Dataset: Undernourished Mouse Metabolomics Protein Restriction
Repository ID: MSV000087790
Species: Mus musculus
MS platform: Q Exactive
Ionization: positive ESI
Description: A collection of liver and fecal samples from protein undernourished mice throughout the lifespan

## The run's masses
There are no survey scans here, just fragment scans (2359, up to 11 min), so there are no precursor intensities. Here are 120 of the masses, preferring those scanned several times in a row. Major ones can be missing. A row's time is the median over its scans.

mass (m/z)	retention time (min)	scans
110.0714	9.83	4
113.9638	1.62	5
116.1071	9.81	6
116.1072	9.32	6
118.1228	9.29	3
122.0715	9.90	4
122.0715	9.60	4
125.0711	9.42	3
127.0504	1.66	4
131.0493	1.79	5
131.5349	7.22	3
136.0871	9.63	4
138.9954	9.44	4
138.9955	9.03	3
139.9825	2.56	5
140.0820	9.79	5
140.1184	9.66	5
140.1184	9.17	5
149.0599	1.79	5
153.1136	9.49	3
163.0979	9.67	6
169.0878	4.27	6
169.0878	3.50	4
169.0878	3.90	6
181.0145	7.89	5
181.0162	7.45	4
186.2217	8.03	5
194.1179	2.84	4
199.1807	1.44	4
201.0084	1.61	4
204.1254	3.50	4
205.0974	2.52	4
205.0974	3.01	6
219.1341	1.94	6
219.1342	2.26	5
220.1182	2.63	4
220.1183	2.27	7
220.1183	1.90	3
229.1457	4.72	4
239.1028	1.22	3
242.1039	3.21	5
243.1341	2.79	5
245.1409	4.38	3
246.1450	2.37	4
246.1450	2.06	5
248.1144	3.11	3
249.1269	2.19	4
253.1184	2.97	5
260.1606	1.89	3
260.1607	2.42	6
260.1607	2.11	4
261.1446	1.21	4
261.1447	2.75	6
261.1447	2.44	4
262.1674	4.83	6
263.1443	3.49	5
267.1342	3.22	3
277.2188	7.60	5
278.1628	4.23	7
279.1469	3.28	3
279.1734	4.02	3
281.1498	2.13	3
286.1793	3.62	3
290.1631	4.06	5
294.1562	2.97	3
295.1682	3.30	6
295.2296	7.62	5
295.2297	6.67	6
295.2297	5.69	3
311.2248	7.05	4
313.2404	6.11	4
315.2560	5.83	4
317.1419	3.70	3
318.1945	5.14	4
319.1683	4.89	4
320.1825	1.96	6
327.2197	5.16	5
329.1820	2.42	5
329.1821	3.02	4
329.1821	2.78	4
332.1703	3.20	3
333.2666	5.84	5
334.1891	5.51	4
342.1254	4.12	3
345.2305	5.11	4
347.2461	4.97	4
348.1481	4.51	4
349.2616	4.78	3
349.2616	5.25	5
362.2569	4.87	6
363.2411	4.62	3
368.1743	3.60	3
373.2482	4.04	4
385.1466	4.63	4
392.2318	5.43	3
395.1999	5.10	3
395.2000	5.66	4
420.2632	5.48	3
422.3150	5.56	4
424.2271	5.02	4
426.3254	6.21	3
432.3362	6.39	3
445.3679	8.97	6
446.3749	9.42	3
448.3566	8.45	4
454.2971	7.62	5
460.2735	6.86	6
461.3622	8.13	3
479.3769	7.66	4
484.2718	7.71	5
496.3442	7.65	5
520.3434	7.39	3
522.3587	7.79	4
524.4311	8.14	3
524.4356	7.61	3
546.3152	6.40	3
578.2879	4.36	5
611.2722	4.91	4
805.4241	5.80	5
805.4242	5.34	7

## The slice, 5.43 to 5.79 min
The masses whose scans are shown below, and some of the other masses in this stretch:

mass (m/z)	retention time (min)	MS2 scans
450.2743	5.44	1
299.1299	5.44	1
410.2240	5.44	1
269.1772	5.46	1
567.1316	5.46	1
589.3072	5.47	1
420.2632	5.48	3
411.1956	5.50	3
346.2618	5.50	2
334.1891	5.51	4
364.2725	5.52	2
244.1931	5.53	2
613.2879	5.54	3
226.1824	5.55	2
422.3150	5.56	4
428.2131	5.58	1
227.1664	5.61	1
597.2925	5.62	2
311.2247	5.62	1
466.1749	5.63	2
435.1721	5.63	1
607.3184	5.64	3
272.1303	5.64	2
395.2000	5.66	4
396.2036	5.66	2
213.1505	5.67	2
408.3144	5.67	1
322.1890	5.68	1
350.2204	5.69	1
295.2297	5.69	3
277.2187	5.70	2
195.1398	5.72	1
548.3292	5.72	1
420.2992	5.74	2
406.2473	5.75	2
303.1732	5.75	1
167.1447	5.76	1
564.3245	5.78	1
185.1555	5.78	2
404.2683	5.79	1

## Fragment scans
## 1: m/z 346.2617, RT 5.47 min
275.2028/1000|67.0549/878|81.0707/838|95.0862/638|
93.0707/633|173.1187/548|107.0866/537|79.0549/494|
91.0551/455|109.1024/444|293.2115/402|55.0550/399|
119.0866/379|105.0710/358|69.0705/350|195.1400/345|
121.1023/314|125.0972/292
Likely formula C18H32O5 ([M+NH4]+, ion C18H36NO5+).
Annotated peaks:
- 293.2115 = C18H29O3+
- 275.2028 = C18H27O2+
- 173.1187 = C9H17O3+
- 125.0972 = C8H13O+
- 121.1023 = C9H13+
- 119.0866 = C9H11+
- 109.1024 = C8H13+
- 107.0866 = C8H11+
- 105.0710 = C8H9+
- 95.0862 = C7H11+
- 93.0707 = C7H9+
- 91.0551 = C7H7+
- 81.0707 = C6H9+
- 79.0549 = C6H7+
- 69.0705 = C5H9+
- 67.0549 = C5H7+
- 55.0550 = C4H7+

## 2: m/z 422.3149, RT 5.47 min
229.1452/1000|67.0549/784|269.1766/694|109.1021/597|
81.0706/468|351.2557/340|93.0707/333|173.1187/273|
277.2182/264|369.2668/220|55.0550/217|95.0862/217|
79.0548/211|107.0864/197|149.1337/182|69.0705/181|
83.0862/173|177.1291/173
Likely the lipid MG 18:1;O3 (C21H40O7, [M+NH4]+).
Annotated peaks:
- 369.2668 = C21H37O5+
- 351.2557 = C21H35O4+
- 277.2182 = C18H29O2+
- 229.1452 = C12H21O4+
- 177.1291 = C12H17O+
- 173.1187 = C9H17O3+
- 149.1337 = C11H17+
- 109.1021 = C8H13+
- 107.0864 = C8H11+
- 95.0862 = C7H11+
- 93.0707 = C7H9+
- 83.0862 = C6H11+
- 81.0706 = C6H9+
- 79.0548 = C6H7+
- 69.0705 = C5H9+
- 67.0549 = C5H7+
- 55.0550 = C4H7+

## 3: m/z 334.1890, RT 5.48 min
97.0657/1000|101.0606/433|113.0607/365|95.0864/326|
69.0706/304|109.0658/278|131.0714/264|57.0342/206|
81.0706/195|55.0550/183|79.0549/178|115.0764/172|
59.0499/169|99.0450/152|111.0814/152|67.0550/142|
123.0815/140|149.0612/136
Small ions: 69.0706 C5H9+, 59.0499 C3H7O+, 57.0342 C3H5O+, 55.0550 C4H7+. Candidate ion formulas, none certain: C15H28NO7+ 0.46. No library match. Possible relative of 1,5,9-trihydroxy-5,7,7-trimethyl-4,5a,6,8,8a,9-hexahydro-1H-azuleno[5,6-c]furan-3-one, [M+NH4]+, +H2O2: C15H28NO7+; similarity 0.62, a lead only.

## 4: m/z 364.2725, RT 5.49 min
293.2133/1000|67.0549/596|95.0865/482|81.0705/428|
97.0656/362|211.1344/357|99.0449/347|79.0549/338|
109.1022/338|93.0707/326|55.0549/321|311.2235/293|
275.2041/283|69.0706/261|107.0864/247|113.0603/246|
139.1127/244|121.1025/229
Likely formula C18H34O6 ([M+NH4]+, ion C18H38NO6+).
Annotated peaks:
- 311.2235 = C18H31O4+
- 293.2133 = C18H29O3+
- 275.2041 = C18H27O2+
- 139.1127 = C9H15O+
- 121.1025 = C9H13+
- 113.0603 = C6H9O2+
- 109.1022 = C8H13+
- 107.0864 = C8H11+
- 99.0449 = C5H7O2+
- 97.0656 = C6H9O+
- 95.0865 = C7H11+
- 93.0707 = C7H9+
- 81.0705 = C6H9+
- 79.0549 = C6H7+
- 69.0706 = C5H9+
- 67.0549 = C5H7+
- 55.0549 = C4H7+

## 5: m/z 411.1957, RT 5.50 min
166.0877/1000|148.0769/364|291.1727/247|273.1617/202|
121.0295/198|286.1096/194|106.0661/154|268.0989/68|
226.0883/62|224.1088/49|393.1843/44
Likely formula C23H26N2O5 ([M+H]+, ion C23H27N2O5+). Likely class: Benzene and substituted derivatives.
Annotated peaks:
- 393.1843 = C23H25N2O4+
- 291.1727 = C16H23N2O3+
- 286.1096 = C16H16NO4+
- 273.1617 = C16H21N2O2+
- 268.0989 = C16H14NO3+
- 226.0883 = C14H12NO2+
- 224.1088 = C15H14NO+
- 166.0877 = C9H12NO2+
- 148.0769 = C9H10NO+
- 121.0295 = C7H5O2+
- 106.0661 = C7H8N+

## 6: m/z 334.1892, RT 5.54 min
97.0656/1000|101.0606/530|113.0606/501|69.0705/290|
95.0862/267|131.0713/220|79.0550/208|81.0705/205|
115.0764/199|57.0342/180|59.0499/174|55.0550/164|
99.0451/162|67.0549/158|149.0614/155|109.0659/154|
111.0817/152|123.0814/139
Best ion formula, uncertain: C15H28NO7+. This spectrum alone may not be enough to confirm it.
Annotated peaks:
- 149.0614 = C9H9O2+
- 131.0713 = C6H11O3+
- 123.0814 = C8H11O+
- 115.0764 = C6H11O2+
- 113.0606 = C6H9O2+
- 111.0817 = C7H11O+
- 109.0659 = C7H9O+
- 101.0606 = C5H9O2+
- 99.0451 = C5H7O2+
- 97.0656 = C6H9O+
- 95.0862 = C7H11+
- 81.0705 = C6H9+
- 79.0550 = C6H7+
- 69.0705 = C5H9+
- 67.0549 = C5H7+
- 59.0499 = C3H7O+
- 57.0342 = C3H5O+
- 55.0550 = C4H7+

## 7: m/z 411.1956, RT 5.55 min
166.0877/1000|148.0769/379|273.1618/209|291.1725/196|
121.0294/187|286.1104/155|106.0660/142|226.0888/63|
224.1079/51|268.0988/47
Likely formula C23H26N2O5 ([M+H]+, ion C23H27N2O5+). Likely class: Benzene and substituted derivatives.
Annotated peaks:
- 291.1725 = C16H23N2O3+
- 286.1104 = C16H16NO4+
- 273.1618 = C16H21N2O2+
- 268.0988 = C16H14NO3+
- 226.0888 = C14H12NO2+
- 224.1079 = C15H14NO+
- 166.0877 = C9H12NO2+
- 148.0769 = C9H10NO+
- 121.0294 = C7H5O2+
- 106.0660 = C7H8N+

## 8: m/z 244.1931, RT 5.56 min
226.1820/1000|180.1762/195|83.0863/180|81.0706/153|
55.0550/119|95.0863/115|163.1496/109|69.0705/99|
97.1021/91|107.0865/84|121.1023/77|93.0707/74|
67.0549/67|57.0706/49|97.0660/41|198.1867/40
Best ion formula, uncertain: C13H26NO3+. This ion alone may not settle the call.
Annotated peaks:
- 226.1820 = C13H24NO2+
- 198.1867 = C12H24NO+
- 180.1762 = C12H22N+
- 163.1496 = C12H19+
- 121.1023 = C9H13+
- 107.0865 = C8H11+
- 97.1021 = C7H13+
- 97.0660 = C6H9O+
- 95.0863 = C7H11+
- 93.0707 = C7H9+
- 83.0863 = C6H11+
- 81.0706 = C6H9+
- 69.0705 = C5H9+
- 67.0549 = C5H7+
- 57.0706 = C4H9+
- 55.0550 = C4H7+

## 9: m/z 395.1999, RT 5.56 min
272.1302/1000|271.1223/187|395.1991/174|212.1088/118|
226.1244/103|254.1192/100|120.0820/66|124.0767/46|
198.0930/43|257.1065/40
Likely formula C23H26N2O4 ([M+H]+, ion C23H27N2O4+). A better scan would help confirm this.
Annotated peaks:
- 395.1991 = precursor
- 272.1302 = C16H18NO3+
- 254.1192 = C16H16NO2+
- 226.1244 = C15H16NO+
- 212.1088 = C14H14NO+
- 198.0930 = C13H12NO+
- 124.0767 = C7H10NO+
- 120.0820 = C8H10N+

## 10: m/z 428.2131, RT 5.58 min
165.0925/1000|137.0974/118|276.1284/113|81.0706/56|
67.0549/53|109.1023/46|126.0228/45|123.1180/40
Likely formula C21H33NO6S ([M+H]+, ion C21H34NO6S+).
Structure candidates for C21H33NO6S [M+H]+, most likely first:
- Cc1c(C)c2c(c(C)c1O)CCC(C)(CCCC(C)C(=O)NCCS(=O)(=O)O)O2 (in silico) (18%)
- something else (82%)
Annotated peaks:
- 276.1284 = C12H22NO4S+
- 165.0925 = C10H13O2+
- 137.0974 = C9H13O+
- 126.0228 = C2H8NO3S+
- 123.1180 = C9H15+
- 109.1023 = C8H13+
- 81.0706 = C6H9+
- 67.0549 = C5H7+

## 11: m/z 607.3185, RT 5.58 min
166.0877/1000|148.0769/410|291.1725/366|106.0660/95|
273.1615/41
Best ion formula, uncertain: C33H43N4O7+. Likely class: Tetrapyrroles and derivatives. A better scan would help confirm this.
Annotated peaks:
- 291.1725 = C16H23N2O3+
- 273.1615 = C16H21N2O2+
- 166.0877 = C9H12NO2+
- 148.0769 = C9H10NO+
- 106.0660 = C7H8N+

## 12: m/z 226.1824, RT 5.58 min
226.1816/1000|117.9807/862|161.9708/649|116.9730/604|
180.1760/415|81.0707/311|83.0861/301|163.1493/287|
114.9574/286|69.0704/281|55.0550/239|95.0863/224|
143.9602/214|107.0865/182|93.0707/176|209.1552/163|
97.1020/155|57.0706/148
The ion is C13H24NO2+. A better scan would help confirm this.
Annotated peaks:
- 226.1816 = precursor
- 209.1552 = C13H21O2+
- 180.1760 = C12H22N+
- 163.1493 = C12H19+
- 107.0865 = C8H11+
- 97.1020 = C7H13+
- 95.0863 = C7H11+
- 93.0707 = C7H9+
- 83.0861 = C6H11+
- 81.0707 = C6H9+
- 69.0704 = C5H9+
- 57.0706 = C4H9+
- 55.0550 = C4H7+

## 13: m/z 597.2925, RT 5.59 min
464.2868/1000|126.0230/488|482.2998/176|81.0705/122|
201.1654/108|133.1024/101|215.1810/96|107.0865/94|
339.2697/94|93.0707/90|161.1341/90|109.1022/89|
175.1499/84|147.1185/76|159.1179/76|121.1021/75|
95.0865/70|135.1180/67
Likely Taurochenodeoxycholic acid 3-sulfate, CC(CCC(=O)NCCS(=O)(=O)O)C1CCC2C3C(O)CC4CC(OS(=O)(=O)O)CCC4(C)C3CCC12C or a close isomer (C26H45NO9S2, [M+NH4]+).
Structure candidates for C26H45NO9S2 [M+NH4]+, most likely first:
- Taurochenodeoxycholic acid 3-sulfate, CC(CCC(=O)NCCS(=O)(=O)O)C1CCC2C3C(O)CC4CC(OS(=O)(=O)O)CCC4(C)C3CCC12C (25%)
- Taurochenodeoxycholic acid 7-sulfate, CC(CCC(=O)NCCS(=O)(=O)O)C1CCC2C3C(OS(=O)(=O)O)CC4CC(O)CCC4(C)C3CCC12C (12%)
- taurodeoxycholic acid 3-sulfate, CC(CCC(=O)NCCS(=O)(=O)O)C1CCC2C3CCC4CC(OS(=O)(=O)O)CCC4(C)C3CC(O)C12C (9%)
- something else (54%)
Annotated peaks:
- 482.2998 = C23H48NO5S2+
- 215.1810 = C16H23+
- 201.1654 = C15H21+
- 175.1499 = C13H19+
- 161.1341 = C12H17+
- 159.1179 = C12H15+
- 147.1185 = C11H15+
- 135.1180 = C10H15+
- 133.1024 = C10H13+
- 126.0230 = C2H8NO3S+
- 121.1021 = C9H13+
- 109.1022 = C8H13+
- 107.0865 = C8H11+
- 95.0865 = C7H11+
- 93.0707 = C7H9+
- 81.0705 = C6H9+

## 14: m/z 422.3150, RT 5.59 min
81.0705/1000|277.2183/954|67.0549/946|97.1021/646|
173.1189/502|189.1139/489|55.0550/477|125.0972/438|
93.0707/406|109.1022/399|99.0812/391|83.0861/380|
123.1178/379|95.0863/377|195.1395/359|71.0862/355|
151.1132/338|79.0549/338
Likely the lipid MG 18:1;O3 (C21H40O7, [M+NH4]+). A better scan would help confirm this.
Annotated peaks:
- 277.2183 = C18H29O2+
- 195.1395 = C12H19O2+
- 189.1139 = C9H17O4+
- 173.1189 = C9H17O3+
- 151.1132 = C10H15O+
- 125.0972 = C8H13O+
- 123.1178 = C9H15+
- 109.1022 = C8H13+
- 99.0812 = C6H11O+
- 97.1021 = C7H13+
- 95.0863 = C7H11+
- 93.0707 = C7H9+
- 83.0861 = C6H11+
- 81.0705 = C6H9+
- 79.0549 = C6H7+
- 71.0862 = C5H11+
- 67.0549 = C5H7+
- 55.0550 = C4H7+

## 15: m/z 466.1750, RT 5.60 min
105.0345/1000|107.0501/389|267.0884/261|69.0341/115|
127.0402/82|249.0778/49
Likely formula C22H24O10 ([M+NH4]+, ion C22H28NO10+).
Annotated peaks:
- 267.0884 = C13H15O6+
- 249.0778 = C13H13O5+
- 127.0402 = C6H7O3+
- 107.0501 = C7H7O+
- 105.0345 = C7H5O+
- 69.0341 = C4H5O+

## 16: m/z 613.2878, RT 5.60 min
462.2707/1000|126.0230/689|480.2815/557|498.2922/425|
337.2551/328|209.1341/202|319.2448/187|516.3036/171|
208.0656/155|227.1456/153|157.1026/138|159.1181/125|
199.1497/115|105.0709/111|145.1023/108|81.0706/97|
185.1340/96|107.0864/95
Tentatively 3-Sulfocholyltaurine, CC(CCC(=O)NCCS(=O)(=O)O)C1CCC2C3C(O)CC4CC(OS(=O)(=O)O)CCC4(C)C3CC(O)C12C or a related isomer (C26H45NO10S2, [M+NH4]+). Likely class: Steroids and steroid derivatives.
Structure candidates for C26H45NO10S2 [M+NH4]+, most likely first:
- 3-Sulfocholyltaurine, CC(CCC(=O)NCCS(=O)(=O)O)C1CCC2C3C(O)CC4CC(OS(=O)(=O)O)CCC4(C)C3CC(O)C12C (26%)
- CC(CCC(=O)NCCS(=O)(=O)O)C1CCC2C3C(OS(=O)(=O)O)CC4CC(O)CCC4(C)C3CC(O)C12C (16%)
- something else (58%)
Annotated peaks:
- 516.3036 = C26H46NO7S+
- 498.2922 = C23H48NO6S2+
- 208.0656 = C7H14NO4S+
- 199.1497 = C15H19+
- 185.1340 = C14H17+
- 159.1181 = C12H15+
- 157.1026 = C12H13+
- 145.1023 = C11H13+
- 126.0230 = C2H8NO3S+
- 107.0864 = C8H11+
- 105.0709 = C8H9+
- 81.0706 = C6H9+

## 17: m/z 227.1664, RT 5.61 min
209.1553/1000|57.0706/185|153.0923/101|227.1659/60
The ion is C13H23O3+.
Annotated peaks:
- 227.1659 = precursor
- 209.1553 = C13H21O2+
- 153.0923 = C9H13O2+
- 57.0706 = C4H9+

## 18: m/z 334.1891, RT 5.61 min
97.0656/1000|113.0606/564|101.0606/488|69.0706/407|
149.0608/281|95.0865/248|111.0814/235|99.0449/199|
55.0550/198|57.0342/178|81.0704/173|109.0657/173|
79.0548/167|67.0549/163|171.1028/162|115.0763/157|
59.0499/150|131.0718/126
Small ions: 69.0706 C5H9+, 59.0499 C3H7O+, 57.0342 C3H5O+, 55.0550 C4H7+. Candidate ion formulas, none certain: C15H28NO7+ 0.45. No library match.

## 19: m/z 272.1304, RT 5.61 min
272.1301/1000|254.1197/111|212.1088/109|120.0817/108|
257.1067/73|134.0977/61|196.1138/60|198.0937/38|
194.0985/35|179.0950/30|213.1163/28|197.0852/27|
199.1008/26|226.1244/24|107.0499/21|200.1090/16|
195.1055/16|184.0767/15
The ion is C16H18NO3+. A better scan would help confirm this.
Annotated peaks:
- 272.1301 = precursor
- 254.1197 = C16H16NO2+
- 226.1244 = C15H16NO+
- 212.1088 = C14H14NO+
- 200.1090 = C13H14NO+
- 198.0937 = C13H12NO+
- 196.1138 = C14H14N+
- 194.0985 = C14H12N+
- 184.0767 = C12H10NO+
- 134.0977 = C9H12N+
- 120.0817 = C8H10N+
- 107.0499 = C7H7O+

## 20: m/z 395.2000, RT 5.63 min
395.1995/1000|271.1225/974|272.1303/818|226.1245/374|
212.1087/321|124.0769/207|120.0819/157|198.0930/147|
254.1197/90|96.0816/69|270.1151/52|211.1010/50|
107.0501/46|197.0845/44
Best ion formula, uncertain: C23H27N2O4+. A better scan would help confirm this.
Annotated peaks:
- 395.1995 = precursor
- 272.1303 = C16H18NO3+
- 270.1151 = C16H16NO3+
- 254.1197 = C16H16NO2+
- 226.1245 = C15H16NO+
- 212.1087 = C14H14NO+
- 198.0930 = C13H12NO+
- 124.0769 = C7H10NO+
- 120.0819 = C8H10N+
- 107.0501 = C7H7O+
- 96.0816 = C6H10N+

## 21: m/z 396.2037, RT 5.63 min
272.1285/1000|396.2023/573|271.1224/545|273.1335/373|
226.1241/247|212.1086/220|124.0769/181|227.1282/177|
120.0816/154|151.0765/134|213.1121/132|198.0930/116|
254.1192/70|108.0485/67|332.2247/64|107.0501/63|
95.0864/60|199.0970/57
Candidate ion formulas, none certain: C20H30NO7+ 0.51. If C20H30NO7+: assigned ions: 271.1224 C13H19O6+, 227.1282 C12H19O4+, 213.1121 C11H17O4+, 212.1086 C14H14NO+, 198.0930 C13H12NO+, 151.0765 C9H11O2+, 107.0501 C7H7O+, 95.0864 C7H11+. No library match.

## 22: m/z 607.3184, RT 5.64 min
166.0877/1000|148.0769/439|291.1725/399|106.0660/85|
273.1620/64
Best ion formula, uncertain: C33H43N4O7+. Likely class: Tetrapyrroles and derivatives. A better scan would help confirm this.
Annotated peaks:
- 291.1725 = C16H23N2O3+
- 273.1620 = C16H21N2O2+
- 166.0877 = C9H12NO2+
- 148.0769 = C9H10NO+
- 106.0660 = C7H8N+

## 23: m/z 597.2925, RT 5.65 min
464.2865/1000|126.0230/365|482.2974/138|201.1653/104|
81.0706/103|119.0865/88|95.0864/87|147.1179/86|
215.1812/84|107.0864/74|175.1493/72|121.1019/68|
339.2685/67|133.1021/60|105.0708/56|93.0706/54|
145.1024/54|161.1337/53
Likely Taurochenodeoxycholic acid 3-sulfate, CC(CCC(=O)NCCS(=O)(=O)O)C1CCC2C3C(O)CC4CC(OS(=O)(=O)O)CCC4(C)C3CCC12C or a close isomer (C26H45NO9S2, [M+NH4]+). Likely class: Steroids and steroid derivatives.
Structure candidates for C26H45NO9S2 [M+NH4]+, most likely first:
- Taurochenodeoxycholic acid 3-sulfate, CC(CCC(=O)NCCS(=O)(=O)O)C1CCC2C3C(O)CC4CC(OS(=O)(=O)O)CCC4(C)C3CCC12C (37%)
- Taurochenodeoxycholic acid 7-sulfate, CC(CCC(=O)NCCS(=O)(=O)O)C1CCC2C3C(OS(=O)(=O)O)CC4CC(O)CCC4(C)C3CCC12C (12%)
- taurodeoxycholic acid 3-sulfate, CC(CCC(=O)NCCS(=O)(=O)O)C1CCC2C3CCC4CC(OS(=O)(=O)O)CCC4(C)C3CC(O)C12C (9%)
- something else (42%)
Annotated peaks:
- 482.2974 = C23H48NO5S2+
- 215.1812 = C16H23+
- 201.1653 = C15H21+
- 175.1493 = C13H19+
- 161.1337 = C12H17+
- 147.1179 = C11H15+
- 145.1024 = C11H13+
- 133.1021 = C10H13+
- 126.0230 = C2H8NO3S+
- 121.1019 = C9H13+
- 119.0865 = C9H11+
- 107.0864 = C8H11+
- 105.0708 = C8H9+
- 95.0864 = C7H11+
- 93.0706 = C7H9+
- 81.0706 = C6H9+

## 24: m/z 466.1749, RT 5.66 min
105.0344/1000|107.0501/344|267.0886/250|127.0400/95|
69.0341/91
Likely formula C22H24O10 ([M+NH4]+, ion C22H28NO10+). A better scan would help confirm this.
Annotated peaks:
- 267.0886 = C13H15O6+
- 127.0400 = C6H7O3+
- 107.0501 = C7H7O+
- 105.0344 = C7H5O+
- 69.0341 = C4H5O+

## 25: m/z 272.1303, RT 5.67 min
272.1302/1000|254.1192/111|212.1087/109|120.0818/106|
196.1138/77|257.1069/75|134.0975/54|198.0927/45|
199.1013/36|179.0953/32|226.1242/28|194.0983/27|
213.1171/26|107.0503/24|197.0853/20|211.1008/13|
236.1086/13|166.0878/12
The ion is C16H18NO3+. A better scan would help confirm this.
Annotated peaks:
- 272.1302 = precursor
- 254.1192 = C16H16NO2+
- 236.1086 = C16H14NO+
- 226.1242 = C15H16NO+
- 212.1087 = C14H14NO+
- 198.0927 = C13H12NO+
- 196.1138 = C14H14N+
- 194.0983 = C14H12N+
- 166.0878 = C9H12NO2+
- 134.0975 = C9H12N+
- 120.0818 = C8H10N+
- 107.0503 = C7H7O+

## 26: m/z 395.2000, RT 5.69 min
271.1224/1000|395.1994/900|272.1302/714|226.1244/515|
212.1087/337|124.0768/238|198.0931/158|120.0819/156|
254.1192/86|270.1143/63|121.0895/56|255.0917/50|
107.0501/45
Best ion formula, uncertain: C23H27N2O4+. A better scan would help confirm this.
Annotated peaks:
- 395.1994 = precursor
- 272.1302 = C16H18NO3+
- 270.1143 = C16H16NO3+
- 254.1192 = C16H16NO2+
- 226.1244 = C15H16NO+
- 212.1087 = C14H14NO+
- 198.0931 = C13H12NO+
- 124.0768 = C7H10NO+
- 120.0819 = C8H10N+
- 107.0501 = C7H7O+

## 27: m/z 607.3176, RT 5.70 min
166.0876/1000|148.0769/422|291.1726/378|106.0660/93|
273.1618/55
Best ion formula, uncertain: C33H43N4O7+. Likely class: Tetrapyrroles and derivatives. A better scan would help confirm this.
Annotated peaks:
- 291.1726 = C16H23N2O3+
- 273.1618 = C16H21N2O2+
- 166.0876 = C9H12NO2+
- 148.0769 = C9H10NO+
- 106.0660 = C7H8N+

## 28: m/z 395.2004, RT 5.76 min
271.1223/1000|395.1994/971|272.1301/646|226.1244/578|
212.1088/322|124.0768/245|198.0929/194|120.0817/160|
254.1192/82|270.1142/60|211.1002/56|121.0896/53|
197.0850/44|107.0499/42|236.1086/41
Likely formula C23H26N2O4 ([M+H]+, ion C23H27N2O4+). A better scan would help confirm this.
Annotated peaks:
- 395.1994 = precursor
- 272.1301 = C16H18NO3+
- 270.1142 = C16H16NO3+
- 254.1192 = C16H16NO2+
- 236.1086 = C16H14NO+
- 226.1244 = C15H16NO+
- 212.1088 = C14H14NO+
- 198.0929 = C13H12NO+
- 124.0768 = C7H10NO+
- 120.0817 = C8H10N+
- 107.0499 = C7H7O+

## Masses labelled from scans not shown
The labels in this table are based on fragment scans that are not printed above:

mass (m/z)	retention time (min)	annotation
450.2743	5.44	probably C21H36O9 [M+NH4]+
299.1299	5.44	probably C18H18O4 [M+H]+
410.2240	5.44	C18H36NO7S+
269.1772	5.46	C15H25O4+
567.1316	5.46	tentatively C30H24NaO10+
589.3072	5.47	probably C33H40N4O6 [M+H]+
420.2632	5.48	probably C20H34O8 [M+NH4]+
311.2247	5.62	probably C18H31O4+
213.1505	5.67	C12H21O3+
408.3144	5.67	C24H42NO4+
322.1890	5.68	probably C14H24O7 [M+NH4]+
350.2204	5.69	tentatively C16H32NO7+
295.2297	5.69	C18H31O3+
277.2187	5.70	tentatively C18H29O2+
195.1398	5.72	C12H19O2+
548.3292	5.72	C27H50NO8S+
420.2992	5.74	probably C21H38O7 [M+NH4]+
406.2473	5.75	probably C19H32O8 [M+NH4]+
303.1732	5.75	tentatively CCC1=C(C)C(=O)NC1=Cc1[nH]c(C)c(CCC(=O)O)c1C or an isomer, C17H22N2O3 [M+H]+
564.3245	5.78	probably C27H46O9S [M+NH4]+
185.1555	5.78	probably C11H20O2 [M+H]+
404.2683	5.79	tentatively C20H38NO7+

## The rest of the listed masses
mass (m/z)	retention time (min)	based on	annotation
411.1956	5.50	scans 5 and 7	probably C23H26N2O5 [M+H]+
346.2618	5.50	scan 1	probably C18H32O5 [M+NH4]+
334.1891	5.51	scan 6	tentatively C15H28NO7+
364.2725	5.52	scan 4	probably C18H34O6 [M+NH4]+
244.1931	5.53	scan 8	tentatively C13H26NO3+
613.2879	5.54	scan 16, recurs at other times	tentatively 3-Sulfocholyltaurine or an isomer, C26H45NO10S2 [M+NH4]+ (perhaps background, or a peak's tail)
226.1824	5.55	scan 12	probably C13H24NO2+
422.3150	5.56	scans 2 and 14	likely MG 18:1;O3, C21H40O7 [M+NH4]+
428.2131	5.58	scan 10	probably C21H33NO6S [M+H]+
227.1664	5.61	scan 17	C13H23O3+
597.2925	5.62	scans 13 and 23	likely Taurochenodeoxycholic acid 3-sulfate or an isomer, C26H45NO9S2 [M+NH4]+
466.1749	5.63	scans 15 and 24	probably C22H24O10 [M+NH4]+
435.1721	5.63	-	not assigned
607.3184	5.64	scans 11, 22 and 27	tentatively C33H43N4O7+
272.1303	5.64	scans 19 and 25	probably C16H18NO3+
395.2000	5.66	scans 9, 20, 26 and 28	probably C23H26N2O4 [M+H]+
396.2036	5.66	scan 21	not assigned
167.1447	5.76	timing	probably [M+H-H2O]+ of the molecule that gives 185.1555 (C11H20O2)

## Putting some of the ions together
- At 5.78 min, 2 masses probably come from one molecule, C11H20O2: 185.1555 [M+H]+ and 167.1447 [M+H-H2O]+.